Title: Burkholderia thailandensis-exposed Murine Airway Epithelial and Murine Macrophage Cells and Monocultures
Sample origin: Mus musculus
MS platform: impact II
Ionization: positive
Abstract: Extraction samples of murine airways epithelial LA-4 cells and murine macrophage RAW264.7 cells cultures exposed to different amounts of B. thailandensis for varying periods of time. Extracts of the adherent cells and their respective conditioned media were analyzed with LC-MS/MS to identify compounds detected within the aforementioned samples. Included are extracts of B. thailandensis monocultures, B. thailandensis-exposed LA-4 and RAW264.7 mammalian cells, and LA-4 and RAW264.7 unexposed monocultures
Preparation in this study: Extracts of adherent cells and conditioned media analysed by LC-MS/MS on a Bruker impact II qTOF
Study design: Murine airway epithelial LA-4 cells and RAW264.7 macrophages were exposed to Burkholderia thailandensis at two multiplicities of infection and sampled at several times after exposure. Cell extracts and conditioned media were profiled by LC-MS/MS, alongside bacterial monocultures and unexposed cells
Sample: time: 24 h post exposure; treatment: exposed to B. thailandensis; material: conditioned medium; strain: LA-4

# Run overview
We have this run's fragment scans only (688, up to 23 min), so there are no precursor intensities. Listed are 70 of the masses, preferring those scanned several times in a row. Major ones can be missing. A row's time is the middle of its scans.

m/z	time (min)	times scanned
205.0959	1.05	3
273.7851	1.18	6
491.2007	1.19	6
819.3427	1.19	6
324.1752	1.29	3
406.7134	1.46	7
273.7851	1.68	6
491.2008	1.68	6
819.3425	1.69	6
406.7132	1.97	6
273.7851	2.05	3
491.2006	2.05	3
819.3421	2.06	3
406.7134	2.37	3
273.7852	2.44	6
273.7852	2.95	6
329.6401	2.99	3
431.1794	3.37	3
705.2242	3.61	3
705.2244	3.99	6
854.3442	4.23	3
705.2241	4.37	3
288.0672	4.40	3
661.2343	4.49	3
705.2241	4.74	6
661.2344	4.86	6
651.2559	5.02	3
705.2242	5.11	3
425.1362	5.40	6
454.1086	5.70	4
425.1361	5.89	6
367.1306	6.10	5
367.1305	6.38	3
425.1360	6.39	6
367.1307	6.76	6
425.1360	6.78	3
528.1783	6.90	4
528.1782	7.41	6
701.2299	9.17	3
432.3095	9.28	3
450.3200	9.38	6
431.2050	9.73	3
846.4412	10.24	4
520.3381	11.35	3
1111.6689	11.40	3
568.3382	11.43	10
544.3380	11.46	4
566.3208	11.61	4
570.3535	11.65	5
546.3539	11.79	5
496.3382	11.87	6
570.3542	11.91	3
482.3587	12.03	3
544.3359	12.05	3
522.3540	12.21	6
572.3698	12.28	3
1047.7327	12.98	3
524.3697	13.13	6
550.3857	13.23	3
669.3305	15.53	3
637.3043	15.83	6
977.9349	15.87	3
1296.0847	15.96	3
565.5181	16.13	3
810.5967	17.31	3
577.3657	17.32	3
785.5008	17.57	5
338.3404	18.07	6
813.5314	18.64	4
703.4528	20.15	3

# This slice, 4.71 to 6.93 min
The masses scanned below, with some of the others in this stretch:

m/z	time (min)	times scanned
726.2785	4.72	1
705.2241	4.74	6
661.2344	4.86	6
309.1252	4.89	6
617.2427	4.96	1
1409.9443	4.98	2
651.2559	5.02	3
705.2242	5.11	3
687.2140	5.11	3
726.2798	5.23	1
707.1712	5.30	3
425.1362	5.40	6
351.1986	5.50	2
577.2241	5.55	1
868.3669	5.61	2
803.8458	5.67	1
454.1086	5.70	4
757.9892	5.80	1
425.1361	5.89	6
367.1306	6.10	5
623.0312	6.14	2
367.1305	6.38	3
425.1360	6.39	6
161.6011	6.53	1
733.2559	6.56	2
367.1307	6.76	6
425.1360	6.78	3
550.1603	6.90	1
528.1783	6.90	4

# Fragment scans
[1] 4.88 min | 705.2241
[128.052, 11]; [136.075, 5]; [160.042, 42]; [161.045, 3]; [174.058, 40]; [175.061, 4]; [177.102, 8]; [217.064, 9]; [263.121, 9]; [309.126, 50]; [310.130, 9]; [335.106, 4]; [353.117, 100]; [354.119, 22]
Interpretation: Ion formula probably C32H41N4O10S2+. Likely class: Carboxylic acids and derivatives.
Assigned peaks: m/z 177.102 C10H13N2O+; m/z 174.058 C7H12NO2S+; m/z 160.042 C6H10NO2S+; m/z 136.075 C8H10NO+; m/z 128.052 C6H10NS+

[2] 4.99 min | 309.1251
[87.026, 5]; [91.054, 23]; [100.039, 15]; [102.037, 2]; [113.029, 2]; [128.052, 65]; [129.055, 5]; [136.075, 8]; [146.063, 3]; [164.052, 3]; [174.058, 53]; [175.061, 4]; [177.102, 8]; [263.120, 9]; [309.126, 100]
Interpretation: [M+H]+ of C15H20N2O3S, probably benzylpenilloic acid, CC1(C)SC(CNC(=O)Cc2ccccc2)NC1C(=O)O.
Ranked candidates for C15H20N2O3S [M+H]+: benzylpenilloic acid, CC1(C)SC(CNC(=O)Cc2ccccc2)NC1C(=O)O, p=79%; none of these, p=21%
Assigned peaks: m/z 309.126 precursor; m/z 263.120 C14H19N2OS+ loss of CH2O2; m/z 177.102 C10H13N2O+ loss of C5H8O2S; m/z 174.058 C7H12NO2S+ (*CC1NC(C(=O)O)C(C)(C)S1); m/z 164.052 C9H10NS+ loss of C6H11NO3; m/z 146.063 C6H12NOS+ loss of C9H9NO2; m/z 136.075 C8H10NO+ (*NC(=O)Cc1ccccc1); m/z 128.052 C6H10NS+ loss of C9H11NO3; m/z 100.039 C4H6NO2+; m/z 91.054 C7H7+ benzyl/tropylium; m/z 87.026 C4H7S+

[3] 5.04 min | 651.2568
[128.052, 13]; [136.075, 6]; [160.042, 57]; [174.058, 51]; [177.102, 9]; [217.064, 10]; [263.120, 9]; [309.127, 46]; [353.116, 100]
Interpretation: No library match. Tentative formulas, best first: C31H43N2O11S+, score 0.09. Low-mass fragments fit 136.075 C8H10NO+.

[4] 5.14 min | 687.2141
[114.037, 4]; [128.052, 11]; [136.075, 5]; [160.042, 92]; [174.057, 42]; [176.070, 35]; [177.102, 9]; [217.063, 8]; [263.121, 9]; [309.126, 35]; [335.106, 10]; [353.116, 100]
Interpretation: [M+H]+ of C32H38N4O9S2; a weak lead is CC1(C)SC(C(NC(=O)Cc2ccccc2)C(=O)N2C(C(NC(=O)Cc3ccccc3)C(=O)O)SC(C)(C)C2C(=O)O)NC1C(=O)O or something close to it.
Ranked candidates for C32H38N4O9S2 [M+H]+: CC1(C)SC(C(NC(=O)Cc2ccccc2)C(=O)N2C(C(NC(=O)Cc3ccccc3)C(=O)O)SC(C)(C)C2C(=O)O)NC1C(=O)O, p=41%; none of these, p=59%
Assigned peaks: m/z 263.121 C14H19N2OS+; m/z 177.102 C10H13N2O+; m/z 176.070 C10H10NO2+; m/z 174.057 C7H12NO2S+; m/z 160.042 C6H10NO2S+; m/z 136.075 C8H10NO+; m/z 128.052 C6H10NS+; m/z 114.037 C5H8NS+

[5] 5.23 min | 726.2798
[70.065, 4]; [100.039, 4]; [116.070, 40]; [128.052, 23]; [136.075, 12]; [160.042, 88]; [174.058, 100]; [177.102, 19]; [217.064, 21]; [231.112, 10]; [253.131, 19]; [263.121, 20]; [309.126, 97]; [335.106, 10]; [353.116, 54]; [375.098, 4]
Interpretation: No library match. Tentative formulas, best first: C38H45N3NaO8S+, score 0.23. Low-mass fragments fit 116.070 C5H10NO2+.

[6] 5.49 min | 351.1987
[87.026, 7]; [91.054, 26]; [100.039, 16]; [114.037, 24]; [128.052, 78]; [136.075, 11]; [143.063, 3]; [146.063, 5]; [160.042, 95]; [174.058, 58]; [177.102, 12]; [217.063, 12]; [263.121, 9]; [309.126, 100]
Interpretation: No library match. No formula scored well. Low-mass fragments fit 136.075 C8H10NO+, 100.039 C4H6NO2+, 91.054 C7H7+.

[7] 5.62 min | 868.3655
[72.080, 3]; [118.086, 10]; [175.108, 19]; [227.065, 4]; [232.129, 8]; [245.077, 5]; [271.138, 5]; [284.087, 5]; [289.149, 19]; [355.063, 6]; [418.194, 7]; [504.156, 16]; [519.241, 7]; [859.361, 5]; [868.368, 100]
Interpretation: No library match. No formula scored well. Low-mass fragments fit 118.086 C5H12NO2+, 72.080 C4H10N+.

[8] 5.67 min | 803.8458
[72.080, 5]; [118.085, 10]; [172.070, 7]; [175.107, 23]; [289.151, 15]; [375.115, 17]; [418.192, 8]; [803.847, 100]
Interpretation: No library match. No formula scored well. Low-mass fragments fit 118.085 C5H12NO2+, 72.080 C4H10N+.

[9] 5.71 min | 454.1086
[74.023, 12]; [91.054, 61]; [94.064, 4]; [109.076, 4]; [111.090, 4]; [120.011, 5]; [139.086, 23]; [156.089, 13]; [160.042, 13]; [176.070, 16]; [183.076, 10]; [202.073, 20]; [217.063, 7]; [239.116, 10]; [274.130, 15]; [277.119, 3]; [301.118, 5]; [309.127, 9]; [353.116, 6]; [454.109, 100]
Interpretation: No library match. Tentative formulas, best first: C19H24N3O6S2+, score 0.76. Top candidate: [M+H]+ of C19H23N3O6S2. Assuming C19H24N3O6S2+: assigned ions: 353.116 C16H21N2O5S+, 301.118 C16H17N2O4+, 239.116 C15H15N2O+, 183.076 C8H11N2O3+, 176.070 C10H10NO2+, 160.042 C6H10NO2S+, 139.086 C7H11N2O+, 120.011 C3H6NO2S+, 109.076 C6H9N2+, 94.064 C6H8N+, 91.054 C7H7+, 74.023 C2H4NO2+.

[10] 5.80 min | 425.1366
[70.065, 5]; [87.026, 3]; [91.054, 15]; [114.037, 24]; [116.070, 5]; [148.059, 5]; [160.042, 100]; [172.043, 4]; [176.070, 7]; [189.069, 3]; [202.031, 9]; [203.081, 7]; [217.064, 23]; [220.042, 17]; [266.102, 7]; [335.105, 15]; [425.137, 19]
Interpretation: [M+H]+ of C19H24N2O7S; a weak lead is Furbucillin, CC(C)CC(OC(=O)c1ccco1)C(=O)NC1C(=O)N2C1SC(C)(C)C2C(=O)O or something close to it. A better scan would help confirm this.
Assigned peaks: m/z 425.137 precursor; m/z 335.105 C16H19N2O4S+ loss of C3H6O3; m/z 266.102 C13H16NO5+ loss of C6H9NO2S; m/z 220.042 C11H10NO2S+; m/z 203.081 C11H11N2O2+; m/z 202.031 C11H8NOS+; m/z 176.070 C10H10NO2+; m/z 160.042 C6H10NO2S+; m/z 148.059 C5H10NO4+; m/z 116.070 C5H10NO2+; m/z 114.037 C5H8NS+; m/z 91.054 C7H7+; m/z 70.065 C4H8N+

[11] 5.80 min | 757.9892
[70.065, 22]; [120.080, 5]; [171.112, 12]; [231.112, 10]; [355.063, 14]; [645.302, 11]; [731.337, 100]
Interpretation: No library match. No formula scored well. Low-mass fragments fit 171.112 C8H15N2O2+, 120.080 C8H10N+, 70.065 C4H8N+.

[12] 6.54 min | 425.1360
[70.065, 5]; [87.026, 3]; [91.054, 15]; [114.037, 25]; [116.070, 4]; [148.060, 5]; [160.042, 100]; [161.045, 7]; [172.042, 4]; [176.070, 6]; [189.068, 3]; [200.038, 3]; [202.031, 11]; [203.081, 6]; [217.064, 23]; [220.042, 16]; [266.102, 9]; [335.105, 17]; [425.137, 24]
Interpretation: [M+H]+ of C19H24N2O7S; a weak lead is Furbucillin, CC(C)CC(OC(=O)c1ccco1)C(=O)NC1C(=O)N2C1SC(C)(C)C2C(=O)O or something close to it. A better scan would help confirm this.
Assigned peaks: m/z 425.137 precursor; m/z 335.105 C16H19N2O4S+ loss of C3H6O3; m/z 266.102 C13H16NO5+ loss of C6H9NO2S; m/z 220.042 C11H10NO2S+; m/z 203.081 C11H11N2O2+; m/z 202.031 C11H8NOS+; m/z 176.070 C10H10NO2+; m/z 160.042 C6H10NO2S+; m/z 148.060 C5H10NO4+; m/z 116.070 C5H10NO2+; m/z 114.037 C5H8NS+; m/z 91.054 C7H7+; m/z 70.065 C4H8N+

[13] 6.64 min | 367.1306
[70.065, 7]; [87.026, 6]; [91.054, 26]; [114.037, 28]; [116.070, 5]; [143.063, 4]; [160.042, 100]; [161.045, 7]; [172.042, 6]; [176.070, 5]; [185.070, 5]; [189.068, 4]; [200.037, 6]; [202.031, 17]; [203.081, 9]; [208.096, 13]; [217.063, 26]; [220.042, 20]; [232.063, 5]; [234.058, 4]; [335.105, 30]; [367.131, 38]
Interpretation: [M+H]+ of C17H22N2O5S, probably COC(=O)C(NC(=O)Cc1ccccc1)C1NC(C(=O)O)C(C)(C)S1. Likely class: Carboxylic acids and derivatives.
Ranked candidates for C17H22N2O5S [M+H]+: COC(=O)C(NC(=O)Cc1ccccc1)C1NC(C(=O)O)C(C)(C)S1, p=70%; none of these, p=30%
Assigned peaks: m/z 367.131 precursor; m/z 335.105 C16H19N2O4S+ loss of CH4O; m/z 232.063 C9H14NO4S+ (*C(C(=O)OC)C1NC(C(=O)O)C(C)(C)S1); m/z 220.042 C11H10NO2S+ loss of C6H13NO3; m/z 208.096 C11H14NO3+ (*C(NC(=O)Cc1ccccc1)C(=O)OC); m/z 203.081 C11H11N2O2+ loss of C6H12O3S; m/z 202.031 C11H8NOS+ loss of C6H15NO4; m/z 200.037 C8H10NO3S+ loss of C9H13NO2; m/z 185.070 C11H9N2O+ loss of C6H14O4S; m/z 176.070 C10H10NO2+ loss of C7H13NO3S; m/z 172.042 C7H10NO2S+ loss of C10H13NO3; m/z 160.042 C6H10NO2S+ (*C1NC(C(=O)O)C(C)(C)S1); m/z 116.070 C5H10NO2+; m/z 114.037 C5H8NS+; m/z 91.054 C7H7+ benzyl/tropylium; m/z 87.026 C4H7S+; m/z 70.065 C4H8N+

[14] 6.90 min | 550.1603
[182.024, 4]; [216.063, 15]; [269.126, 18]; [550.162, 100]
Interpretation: Likely formula C26H29N3O7S ([M+Na]+, ion C26H29N3NaO7S+). This ion alone may not settle the call.
Assigned peaks: m/z 550.162 precursor; m/z 269.126 C14H18N2NaO2+; m/z 216.063 C10H11NNaO3+; m/z 182.024 C6H9NNaO2S+

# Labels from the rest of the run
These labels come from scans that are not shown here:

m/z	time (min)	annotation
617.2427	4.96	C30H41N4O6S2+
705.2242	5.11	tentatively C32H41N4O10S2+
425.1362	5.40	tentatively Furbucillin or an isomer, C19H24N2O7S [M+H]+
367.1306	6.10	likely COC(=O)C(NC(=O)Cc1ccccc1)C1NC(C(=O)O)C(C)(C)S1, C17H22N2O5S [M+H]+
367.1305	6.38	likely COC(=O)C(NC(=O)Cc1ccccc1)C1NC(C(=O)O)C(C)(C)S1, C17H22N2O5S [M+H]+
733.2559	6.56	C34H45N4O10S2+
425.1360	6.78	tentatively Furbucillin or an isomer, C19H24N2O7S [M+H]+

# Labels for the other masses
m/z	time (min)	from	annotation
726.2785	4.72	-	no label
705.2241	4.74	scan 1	tentatively C32H41N4O10S2+
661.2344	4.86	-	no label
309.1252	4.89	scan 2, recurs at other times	likely benzylpenilloic acid, C15H20N2O3S [M+H]+ (perhaps background, or a peak's tail)
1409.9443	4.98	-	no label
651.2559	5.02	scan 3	no label
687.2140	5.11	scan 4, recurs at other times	tentatively CC1(C)SC(C(NC(=O)Cc2ccccc2)C(=O)N2C(C(NC(=O)Cc3ccccc3)C(=O)O)SC(C)(C)C2C(=O)O)NC1C(=O)O or an isomer, C32H38N4O9S2 [M+H]+ (perhaps background, or a peak's tail)
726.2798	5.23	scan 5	no label
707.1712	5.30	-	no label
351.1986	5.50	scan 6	no label
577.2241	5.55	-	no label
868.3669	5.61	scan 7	no label
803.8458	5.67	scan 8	no label
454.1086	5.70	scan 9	no label
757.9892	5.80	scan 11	no label
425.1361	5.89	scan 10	tentatively Furbucillin or an isomer, C19H24N2O7S [M+H]+
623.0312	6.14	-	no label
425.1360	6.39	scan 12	tentatively Furbucillin or an isomer, C19H24N2O7S [M+H]+
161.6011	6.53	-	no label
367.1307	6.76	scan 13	likely COC(=O)C(NC(=O)Cc1ccccc1)C1NC(C(=O)O)C(C)(C)S1, C17H22N2O5S [M+H]+
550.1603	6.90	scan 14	probably C26H29N3O7S [M+Na]+
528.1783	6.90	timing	probably [M+H]+ of the molecule that gives 550.1603 (C26H29N3O7S)

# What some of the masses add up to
- At 6.90 min, 2 masses probably come from one molecule, C26H29N3O7S: 550.1603 [M+Na]+ and 528.1783 [M+H]+.